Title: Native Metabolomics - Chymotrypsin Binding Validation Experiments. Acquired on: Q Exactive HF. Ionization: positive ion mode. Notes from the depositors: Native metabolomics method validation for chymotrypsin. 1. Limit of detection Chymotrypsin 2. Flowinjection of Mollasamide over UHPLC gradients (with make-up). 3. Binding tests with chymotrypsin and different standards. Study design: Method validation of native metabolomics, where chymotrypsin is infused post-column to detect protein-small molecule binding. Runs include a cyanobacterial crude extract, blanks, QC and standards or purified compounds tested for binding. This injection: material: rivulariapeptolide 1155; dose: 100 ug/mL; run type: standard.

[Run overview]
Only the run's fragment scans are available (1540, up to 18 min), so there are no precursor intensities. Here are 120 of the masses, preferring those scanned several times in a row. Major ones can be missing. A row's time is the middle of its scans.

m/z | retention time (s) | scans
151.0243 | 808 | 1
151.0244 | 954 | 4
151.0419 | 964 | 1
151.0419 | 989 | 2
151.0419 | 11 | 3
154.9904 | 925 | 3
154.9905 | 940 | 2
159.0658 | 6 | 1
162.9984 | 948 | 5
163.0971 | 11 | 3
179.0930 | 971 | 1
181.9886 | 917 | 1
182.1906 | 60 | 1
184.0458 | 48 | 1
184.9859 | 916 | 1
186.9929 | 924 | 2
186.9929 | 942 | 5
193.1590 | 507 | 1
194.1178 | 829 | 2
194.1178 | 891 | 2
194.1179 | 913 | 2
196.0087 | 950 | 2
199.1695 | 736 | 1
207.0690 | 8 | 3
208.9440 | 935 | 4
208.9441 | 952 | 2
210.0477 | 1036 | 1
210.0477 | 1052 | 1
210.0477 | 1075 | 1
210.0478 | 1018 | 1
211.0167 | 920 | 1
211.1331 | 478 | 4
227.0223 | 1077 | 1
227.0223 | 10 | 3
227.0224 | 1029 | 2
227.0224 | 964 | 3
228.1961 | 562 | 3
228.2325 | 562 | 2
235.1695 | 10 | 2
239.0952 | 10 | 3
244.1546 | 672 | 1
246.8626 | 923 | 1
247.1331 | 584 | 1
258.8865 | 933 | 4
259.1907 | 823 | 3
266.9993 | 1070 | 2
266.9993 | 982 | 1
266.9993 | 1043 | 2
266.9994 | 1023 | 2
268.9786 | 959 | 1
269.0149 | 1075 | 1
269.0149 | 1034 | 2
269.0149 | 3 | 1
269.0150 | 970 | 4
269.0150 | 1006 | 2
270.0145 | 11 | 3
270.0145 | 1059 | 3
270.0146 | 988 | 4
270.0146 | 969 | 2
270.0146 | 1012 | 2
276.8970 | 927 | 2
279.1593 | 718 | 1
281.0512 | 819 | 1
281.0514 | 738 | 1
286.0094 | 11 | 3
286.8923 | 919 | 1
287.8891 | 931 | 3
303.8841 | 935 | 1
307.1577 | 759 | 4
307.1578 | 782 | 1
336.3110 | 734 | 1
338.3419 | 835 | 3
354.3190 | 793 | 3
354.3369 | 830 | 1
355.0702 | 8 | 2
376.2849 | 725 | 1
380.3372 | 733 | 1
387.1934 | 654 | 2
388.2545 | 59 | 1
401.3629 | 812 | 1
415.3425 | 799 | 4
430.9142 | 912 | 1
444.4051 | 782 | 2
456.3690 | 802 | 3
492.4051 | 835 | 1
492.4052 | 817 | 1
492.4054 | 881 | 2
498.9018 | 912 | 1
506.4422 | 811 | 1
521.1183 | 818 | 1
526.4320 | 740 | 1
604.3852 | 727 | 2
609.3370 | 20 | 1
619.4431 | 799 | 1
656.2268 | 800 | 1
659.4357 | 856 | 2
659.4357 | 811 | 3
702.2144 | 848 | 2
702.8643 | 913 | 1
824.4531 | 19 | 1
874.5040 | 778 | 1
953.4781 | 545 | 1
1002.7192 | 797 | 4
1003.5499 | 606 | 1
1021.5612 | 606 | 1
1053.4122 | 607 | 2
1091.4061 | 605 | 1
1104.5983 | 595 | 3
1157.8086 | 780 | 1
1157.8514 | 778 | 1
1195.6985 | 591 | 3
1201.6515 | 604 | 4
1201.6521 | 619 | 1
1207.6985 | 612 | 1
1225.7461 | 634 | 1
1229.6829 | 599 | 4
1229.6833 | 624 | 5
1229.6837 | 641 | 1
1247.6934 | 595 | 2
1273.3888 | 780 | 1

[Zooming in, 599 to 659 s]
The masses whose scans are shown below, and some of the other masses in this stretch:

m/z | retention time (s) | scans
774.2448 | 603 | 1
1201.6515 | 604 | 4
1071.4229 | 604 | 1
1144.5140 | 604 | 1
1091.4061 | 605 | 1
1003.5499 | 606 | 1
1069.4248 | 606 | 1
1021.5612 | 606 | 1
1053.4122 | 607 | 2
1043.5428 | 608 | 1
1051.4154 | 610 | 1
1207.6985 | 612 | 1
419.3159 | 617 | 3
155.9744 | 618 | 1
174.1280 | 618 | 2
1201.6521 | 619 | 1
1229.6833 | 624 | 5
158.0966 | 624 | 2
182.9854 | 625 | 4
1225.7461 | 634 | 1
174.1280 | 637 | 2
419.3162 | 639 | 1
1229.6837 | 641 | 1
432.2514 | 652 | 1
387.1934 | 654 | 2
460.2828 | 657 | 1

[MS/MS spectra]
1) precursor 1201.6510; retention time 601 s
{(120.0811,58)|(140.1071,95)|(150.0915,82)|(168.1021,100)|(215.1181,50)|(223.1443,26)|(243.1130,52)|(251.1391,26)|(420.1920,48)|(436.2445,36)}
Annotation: Ion formula probably C61H89N10O15+.
Peaks: 251.1391 C13H19N2O3+ | 243.1130 C14H15N2O2+ | 223.1443 C12H19N2O2+ | 215.1181 C13H15N2O+ | 168.1021 C9H14NO2+ | 150.0915 C9H12NO+ | 140.1071 C8H14NO+ | 120.0811 C8H10N+

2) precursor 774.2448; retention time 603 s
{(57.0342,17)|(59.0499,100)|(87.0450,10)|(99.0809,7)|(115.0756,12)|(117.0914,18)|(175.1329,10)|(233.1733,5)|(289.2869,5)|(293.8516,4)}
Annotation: Low-mass fragments fit 117.0914 C6H13O2+, 115.0756 C6H11O2+, 99.0809 C6H11O+, 59.0499 C3H7O+, 57.0342 C3H5O+. No confident formula. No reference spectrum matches.

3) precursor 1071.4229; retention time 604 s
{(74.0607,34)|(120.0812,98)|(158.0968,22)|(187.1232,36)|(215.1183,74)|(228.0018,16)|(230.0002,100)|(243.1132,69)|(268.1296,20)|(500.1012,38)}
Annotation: Low-mass fragments fit 158.0968 C11H12N+, 120.0812 C8H10N+, 74.0607 C3H8NO+. Possible markers: 120.0812 (phenylalanine immonium). No confident formula. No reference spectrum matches.

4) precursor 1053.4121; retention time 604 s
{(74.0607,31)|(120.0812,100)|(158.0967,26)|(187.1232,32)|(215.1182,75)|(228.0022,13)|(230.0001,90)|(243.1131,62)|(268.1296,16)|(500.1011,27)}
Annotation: Low-mass fragments fit 158.0967 C11H12N+, 120.0812 C8H10N+, 74.0607 C3H8NO+. Possible markers: 120.0812 (phenylalanine immonium). No confident formula. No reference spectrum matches.

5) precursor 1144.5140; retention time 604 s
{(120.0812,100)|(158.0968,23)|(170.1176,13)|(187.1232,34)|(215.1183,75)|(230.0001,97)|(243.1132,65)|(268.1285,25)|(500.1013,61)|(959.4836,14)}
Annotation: Low-mass fragments fit 158.0968 C11H12N+, 120.0812 C8H10N+. Possible markers: 120.0812 (phenylalanine immonium). No confident formula. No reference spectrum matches.

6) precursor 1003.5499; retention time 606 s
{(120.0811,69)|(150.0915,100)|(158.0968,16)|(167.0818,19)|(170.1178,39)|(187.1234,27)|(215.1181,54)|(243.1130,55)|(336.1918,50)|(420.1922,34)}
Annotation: Low-mass fragments fit 167.0818 C8H11N2O2+, 158.0968 C11H12N+, 150.0915 C9H12NO+, 120.0811 C8H10N+. Possible markers: 120.0811 (phenylalanine immonium). No confident formula. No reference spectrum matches.

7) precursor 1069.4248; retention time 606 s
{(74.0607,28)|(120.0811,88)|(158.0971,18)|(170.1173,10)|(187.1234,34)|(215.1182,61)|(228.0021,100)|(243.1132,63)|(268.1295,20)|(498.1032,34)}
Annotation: Low-mass fragments fit 158.0971 C11H12N+, 120.0811 C8H10N+, 74.0607 C3H8NO+. Possible markers: 120.0811 (phenylalanine immonium). No confident formula. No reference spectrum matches.

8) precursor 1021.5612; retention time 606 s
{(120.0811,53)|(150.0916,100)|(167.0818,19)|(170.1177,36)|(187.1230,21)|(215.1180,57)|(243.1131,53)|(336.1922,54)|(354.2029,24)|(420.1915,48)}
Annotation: Low-mass fragments fit 167.0818 C8H11N2O2+, 150.0916 C9H12NO+, 120.0811 C8H10N+. Possible markers: 120.0811 (phenylalanine immonium). No confident formula. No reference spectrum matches.

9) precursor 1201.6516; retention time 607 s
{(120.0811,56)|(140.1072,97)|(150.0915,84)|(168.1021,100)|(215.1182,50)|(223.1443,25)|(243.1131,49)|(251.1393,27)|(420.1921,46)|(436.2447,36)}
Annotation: Ion formula probably C61H89N10O15+.
Peaks: 251.1393 C13H19N2O3+ | 243.1131 C14H15N2O2+ | 223.1443 C12H19N2O2+ | 215.1182 C13H15N2O+ | 168.1021 C9H14NO2+ | 150.0915 C9H12NO+ | 140.1072 C8H14NO+ | 120.0811 C8H10N+

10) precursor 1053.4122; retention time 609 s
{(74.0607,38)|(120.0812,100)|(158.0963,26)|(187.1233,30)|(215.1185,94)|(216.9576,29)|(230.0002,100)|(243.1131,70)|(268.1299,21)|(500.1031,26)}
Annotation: Low-mass fragments fit 120.0812 C8H10N+, 74.0607 C3H8NO+. Possible markers: 120.0812 (phenylalanine immonium). No confident formula. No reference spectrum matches.

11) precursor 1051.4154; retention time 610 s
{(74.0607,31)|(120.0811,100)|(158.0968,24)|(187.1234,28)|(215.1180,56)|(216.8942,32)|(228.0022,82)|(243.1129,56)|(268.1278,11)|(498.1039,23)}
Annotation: Low-mass fragments fit 158.0968 C11H12N+, 120.0811 C8H10N+, 74.0607 C3H8NO+. Possible markers: 120.0811 (phenylalanine immonium). No confident formula. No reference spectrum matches.

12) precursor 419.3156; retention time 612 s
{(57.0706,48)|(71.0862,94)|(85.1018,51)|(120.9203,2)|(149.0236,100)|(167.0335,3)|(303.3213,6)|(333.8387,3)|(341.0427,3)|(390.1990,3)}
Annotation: Tentative formulas, best first: C26H43O4+ 0.89. The first would be C26H42O4 as [M+H]+. Under C26H43O4+: fragments: 149.0236 C8H5O3+, 85.1018 C6H13+, 71.0862 C5H11+, 57.0706 C4H9+. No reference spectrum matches.

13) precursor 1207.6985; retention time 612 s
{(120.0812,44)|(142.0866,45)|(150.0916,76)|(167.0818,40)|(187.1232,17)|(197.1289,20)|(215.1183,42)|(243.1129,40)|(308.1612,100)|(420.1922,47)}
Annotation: Low-mass fragments fit 167.0818 C8H11N2O2+, 150.0916 C9H12NO+, 142.0866 C7H12NO2+, 120.0812 C8H10N+. Possible markers: 120.0812 (phenylalanine immonium). No confident formula. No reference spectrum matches.

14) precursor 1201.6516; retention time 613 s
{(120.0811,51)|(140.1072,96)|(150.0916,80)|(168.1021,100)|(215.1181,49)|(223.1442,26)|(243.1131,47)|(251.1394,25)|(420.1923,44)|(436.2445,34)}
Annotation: Ion formula probably C61H89N10O15+.
Peaks: 251.1394 C13H19N2O3+ | 243.1131 C14H15N2O2+ | 223.1442 C12H19N2O2+ | 215.1181 C13H15N2O+ | 168.1021 C9H14NO2+ | 150.0916 C9H12NO+ | 140.1072 C8H14NO+ | 120.0811 C8H10N+

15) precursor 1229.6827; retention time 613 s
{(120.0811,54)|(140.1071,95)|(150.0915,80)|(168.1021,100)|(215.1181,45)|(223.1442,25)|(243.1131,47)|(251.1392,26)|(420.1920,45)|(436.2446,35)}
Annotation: Low-mass fragments fit 150.0915 C9H12NO+, 140.1071 C8H14NO+, 120.0811 C8H10N+. Possible markers: 120.0811 (phenylalanine immonium). No confident formula. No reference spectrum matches.

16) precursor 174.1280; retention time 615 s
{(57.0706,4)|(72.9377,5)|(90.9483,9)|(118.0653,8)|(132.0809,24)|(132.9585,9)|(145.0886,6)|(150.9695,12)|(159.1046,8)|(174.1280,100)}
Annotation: [M+H]+ of C12H15N; best candidate, uncertain: 2,2,4-Trimethyl-1,2-dihydroquinoline, CC1=CC(C)(C)Nc2ccccc21.

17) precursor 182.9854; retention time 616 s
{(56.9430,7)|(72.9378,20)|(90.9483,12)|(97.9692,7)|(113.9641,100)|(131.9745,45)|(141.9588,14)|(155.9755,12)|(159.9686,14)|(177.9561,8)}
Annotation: Likely inorganic or metal-containing ion.

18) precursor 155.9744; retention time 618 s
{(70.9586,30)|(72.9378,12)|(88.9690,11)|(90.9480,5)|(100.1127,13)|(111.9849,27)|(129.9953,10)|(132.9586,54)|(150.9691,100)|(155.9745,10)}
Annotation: Likely inorganic or metal-containing ion.

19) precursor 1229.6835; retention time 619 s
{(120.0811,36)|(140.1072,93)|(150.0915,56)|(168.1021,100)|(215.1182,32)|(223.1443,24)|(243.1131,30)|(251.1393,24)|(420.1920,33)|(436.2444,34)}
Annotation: Low-mass fragments fit 150.0915 C9H12NO+, 140.1072 C8H14NO+, 120.0811 C8H10N+. Possible markers: 120.0811 (phenylalanine immonium). No confident formula. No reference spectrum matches.

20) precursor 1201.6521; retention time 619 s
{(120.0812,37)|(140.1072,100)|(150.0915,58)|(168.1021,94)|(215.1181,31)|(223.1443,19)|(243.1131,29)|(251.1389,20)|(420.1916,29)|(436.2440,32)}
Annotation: Ion formula probably C61H89N10O15+.
Peaks: 436.2440 C18H30N9O4+ | 420.1916 C20H22N9O2+ | 251.1389 C11H17N5O2+• | 243.1131 C14H15N2O2+ | 223.1443 C12H19N2O2+ | 215.1181 C13H15N2O+ | 168.1021 C9H14NO2+ | 150.0915 C9H12NO+ | 140.1072 C8H14NO+ | 120.0812 C8H10N+

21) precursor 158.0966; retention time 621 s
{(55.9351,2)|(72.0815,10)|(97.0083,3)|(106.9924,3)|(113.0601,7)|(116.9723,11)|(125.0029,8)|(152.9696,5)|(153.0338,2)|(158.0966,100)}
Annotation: Ion formula probably C11H12N+. The call may need more than this one scan.

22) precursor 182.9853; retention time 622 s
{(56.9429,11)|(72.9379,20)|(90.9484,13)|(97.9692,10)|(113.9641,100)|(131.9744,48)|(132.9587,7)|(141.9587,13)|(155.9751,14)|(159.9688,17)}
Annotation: Likely inorganic or metal-containing ion.

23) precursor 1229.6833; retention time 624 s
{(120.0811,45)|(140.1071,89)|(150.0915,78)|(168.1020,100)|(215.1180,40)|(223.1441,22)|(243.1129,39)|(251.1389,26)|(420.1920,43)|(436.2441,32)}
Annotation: Low-mass fragments fit 140.1071 C8H14NO+, 120.0811 C8H10N+. Possible markers: 120.0811 (phenylalanine immonium). No confident formula. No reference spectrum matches.

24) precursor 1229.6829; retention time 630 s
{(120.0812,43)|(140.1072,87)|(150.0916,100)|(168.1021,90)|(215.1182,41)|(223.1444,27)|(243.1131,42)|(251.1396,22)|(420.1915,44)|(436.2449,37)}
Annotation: Low-mass fragments fit 150.0916 C9H12NO+, 140.1072 C8H14NO+, 120.0812 C8H10N+. Possible markers: 120.0812 (phenylalanine immonium). No confident formula. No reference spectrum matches.

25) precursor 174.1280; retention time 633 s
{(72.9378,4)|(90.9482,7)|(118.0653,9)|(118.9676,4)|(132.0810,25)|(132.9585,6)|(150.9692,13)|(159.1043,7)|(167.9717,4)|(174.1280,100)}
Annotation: [M+H]+ of C12H15N; best candidate, uncertain: 2,2,4-Trimethyl-1,2-dihydroquinoline, CC1=CC(C)(C)Nc2ccccc21.
Possible structures for C12H15N [M+H]+ (probability): 2,2,4-Trimethyl-1,2-dihydroquinoline, CC1=CC(C)(C)Nc2ccccc21 68% | something else 32%
Peaks: 174.1280 precursor | 159.1043 C11H13N+• | 132.0810 C9H10N+ (loss of C3H6) | 118.0653 C8H8N+ (loss of C4H8)

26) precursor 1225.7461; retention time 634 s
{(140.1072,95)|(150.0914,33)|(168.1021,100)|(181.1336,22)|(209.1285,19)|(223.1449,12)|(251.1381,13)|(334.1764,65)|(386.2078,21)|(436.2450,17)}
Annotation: Low-mass fragments fit 140.1072 C8H14NO+. No confident formula. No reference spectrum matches.

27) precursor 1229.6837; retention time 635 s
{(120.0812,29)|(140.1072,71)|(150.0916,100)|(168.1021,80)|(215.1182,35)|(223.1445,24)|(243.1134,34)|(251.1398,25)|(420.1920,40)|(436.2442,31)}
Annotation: Low-mass fragments fit 150.0916 C9H12NO+, 140.1072 C8H14NO+, 120.0812 C8H10N+. Possible markers: 120.0812 (phenylalanine immonium). No confident formula. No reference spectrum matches.

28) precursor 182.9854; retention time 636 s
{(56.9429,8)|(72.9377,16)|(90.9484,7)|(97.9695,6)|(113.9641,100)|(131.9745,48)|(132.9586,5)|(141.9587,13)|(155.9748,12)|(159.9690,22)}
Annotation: Likely inorganic or metal-containing ion.

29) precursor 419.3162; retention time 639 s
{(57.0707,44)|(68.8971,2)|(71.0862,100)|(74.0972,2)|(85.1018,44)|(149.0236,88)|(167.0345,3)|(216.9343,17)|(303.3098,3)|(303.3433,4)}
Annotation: Low-mass fragments fit 85.1018 C6H13+, 71.0862 C5H11+. No confident formula. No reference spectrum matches.

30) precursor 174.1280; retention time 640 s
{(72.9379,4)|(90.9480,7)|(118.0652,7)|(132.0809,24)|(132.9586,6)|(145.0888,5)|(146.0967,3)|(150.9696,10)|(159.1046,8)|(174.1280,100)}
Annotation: [M+H]+ of C12H15N; best candidate, uncertain: 2,2,4-Trimethyl-1,2-dihydroquinoline, CC1=CC(C)(C)Nc2ccccc21.
Possible structures for C12H15N [M+H]+ (probability): 2,2,4-Trimethyl-1,2-dihydroquinoline, CC1=CC(C)(C)Nc2ccccc21 68% | something else 32%
Peaks: 174.1280 precursor | 159.1046 C11H13N+• | 146.0967 C10H12N+ (loss of C2H4) | 145.0888 C10H11N+• | 132.0809 C9H10N+ (loss of C3H6) | 118.0652 C8H8N+ (loss of C4H8)

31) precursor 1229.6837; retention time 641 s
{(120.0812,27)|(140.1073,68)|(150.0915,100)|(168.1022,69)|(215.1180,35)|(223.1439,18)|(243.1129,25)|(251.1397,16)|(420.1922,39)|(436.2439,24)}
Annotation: Low-mass fragments fit 150.0915 C9H12NO+, 140.1073 C8H14NO+, 120.0812 C8H10N+. Possible markers: 120.0812 (phenylalanine immonium). No confident formula. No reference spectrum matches.

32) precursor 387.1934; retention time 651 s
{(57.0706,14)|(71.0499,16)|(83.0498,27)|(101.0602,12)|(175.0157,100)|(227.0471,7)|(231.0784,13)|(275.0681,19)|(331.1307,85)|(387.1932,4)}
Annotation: Ion formula probably C21H27N2O5+.
Peaks: 387.1932 precursor | 331.1307 C17H19N2O5+ (loss of C4H8) | 275.0681 C13H11N2O5+ | 101.0602 C5H9O2+ | 83.0498 C5H7O+ | 71.0499 C4H7O+ | 57.0706 C4H9+

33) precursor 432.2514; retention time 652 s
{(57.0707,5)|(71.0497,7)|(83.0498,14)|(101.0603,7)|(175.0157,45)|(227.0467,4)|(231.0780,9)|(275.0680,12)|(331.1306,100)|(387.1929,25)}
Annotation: Low-mass fragments fit 101.0603 C5H9O2+, 83.0498 C5H7O+, 71.0497 C4H7O+, 57.0707 C4H9+. No confident formula. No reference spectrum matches.

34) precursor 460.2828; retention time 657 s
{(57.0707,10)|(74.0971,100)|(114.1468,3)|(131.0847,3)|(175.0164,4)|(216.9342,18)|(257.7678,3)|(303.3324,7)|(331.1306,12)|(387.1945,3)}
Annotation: Low-mass fragments fit 74.0971 C4H12N+. Tentative formulas, best first: C23H43NO6P+ 0.40. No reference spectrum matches.

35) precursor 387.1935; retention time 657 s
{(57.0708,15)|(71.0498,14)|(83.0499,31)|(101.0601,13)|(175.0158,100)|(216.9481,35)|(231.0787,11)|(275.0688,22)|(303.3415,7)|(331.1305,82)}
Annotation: Ion formula probably C21H27N2O5+.

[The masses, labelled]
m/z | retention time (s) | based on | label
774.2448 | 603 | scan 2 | not assigned
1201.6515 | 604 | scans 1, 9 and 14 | tentatively C61H89N10O15+
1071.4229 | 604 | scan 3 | not assigned
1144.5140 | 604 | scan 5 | not assigned
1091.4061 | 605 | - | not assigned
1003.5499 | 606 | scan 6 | not assigned
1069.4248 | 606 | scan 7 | not assigned
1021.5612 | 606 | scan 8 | not assigned
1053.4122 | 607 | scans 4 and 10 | not assigned
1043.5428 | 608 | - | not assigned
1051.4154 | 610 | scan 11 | not assigned
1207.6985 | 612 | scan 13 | not assigned
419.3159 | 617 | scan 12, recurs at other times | not assigned (perhaps background, or a peak's tail)
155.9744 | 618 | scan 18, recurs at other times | probably an inorganic or metal-containing ion (perhaps background, or a peak's tail)
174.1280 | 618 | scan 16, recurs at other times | tentatively 2,2,4-Trimethyl-1,2-dihydroquinoline, C12H15N [M+H]+, usually a lab contaminant (perhaps background, or a peak's tail)
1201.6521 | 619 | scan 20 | tentatively C61H89N10O15+
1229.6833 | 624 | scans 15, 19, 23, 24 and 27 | not assigned
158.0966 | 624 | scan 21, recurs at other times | tentatively C11H12N+ (perhaps background, or a peak's tail)
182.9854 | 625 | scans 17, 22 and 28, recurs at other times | probably an inorganic or metal-containing ion (perhaps background, or a peak's tail)
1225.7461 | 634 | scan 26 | not assigned
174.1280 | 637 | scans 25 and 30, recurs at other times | tentatively 2,2,4-Trimethyl-1,2-dihydroquinoline, C12H15N [M+H]+, usually a lab contaminant (perhaps background, or a peak's tail)
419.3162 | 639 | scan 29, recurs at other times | not assigned (perhaps background, or a peak's tail)
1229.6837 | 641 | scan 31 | not assigned
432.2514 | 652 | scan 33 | not assigned
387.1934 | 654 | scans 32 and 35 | tentatively C21H27N2O5+
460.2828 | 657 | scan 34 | not assigned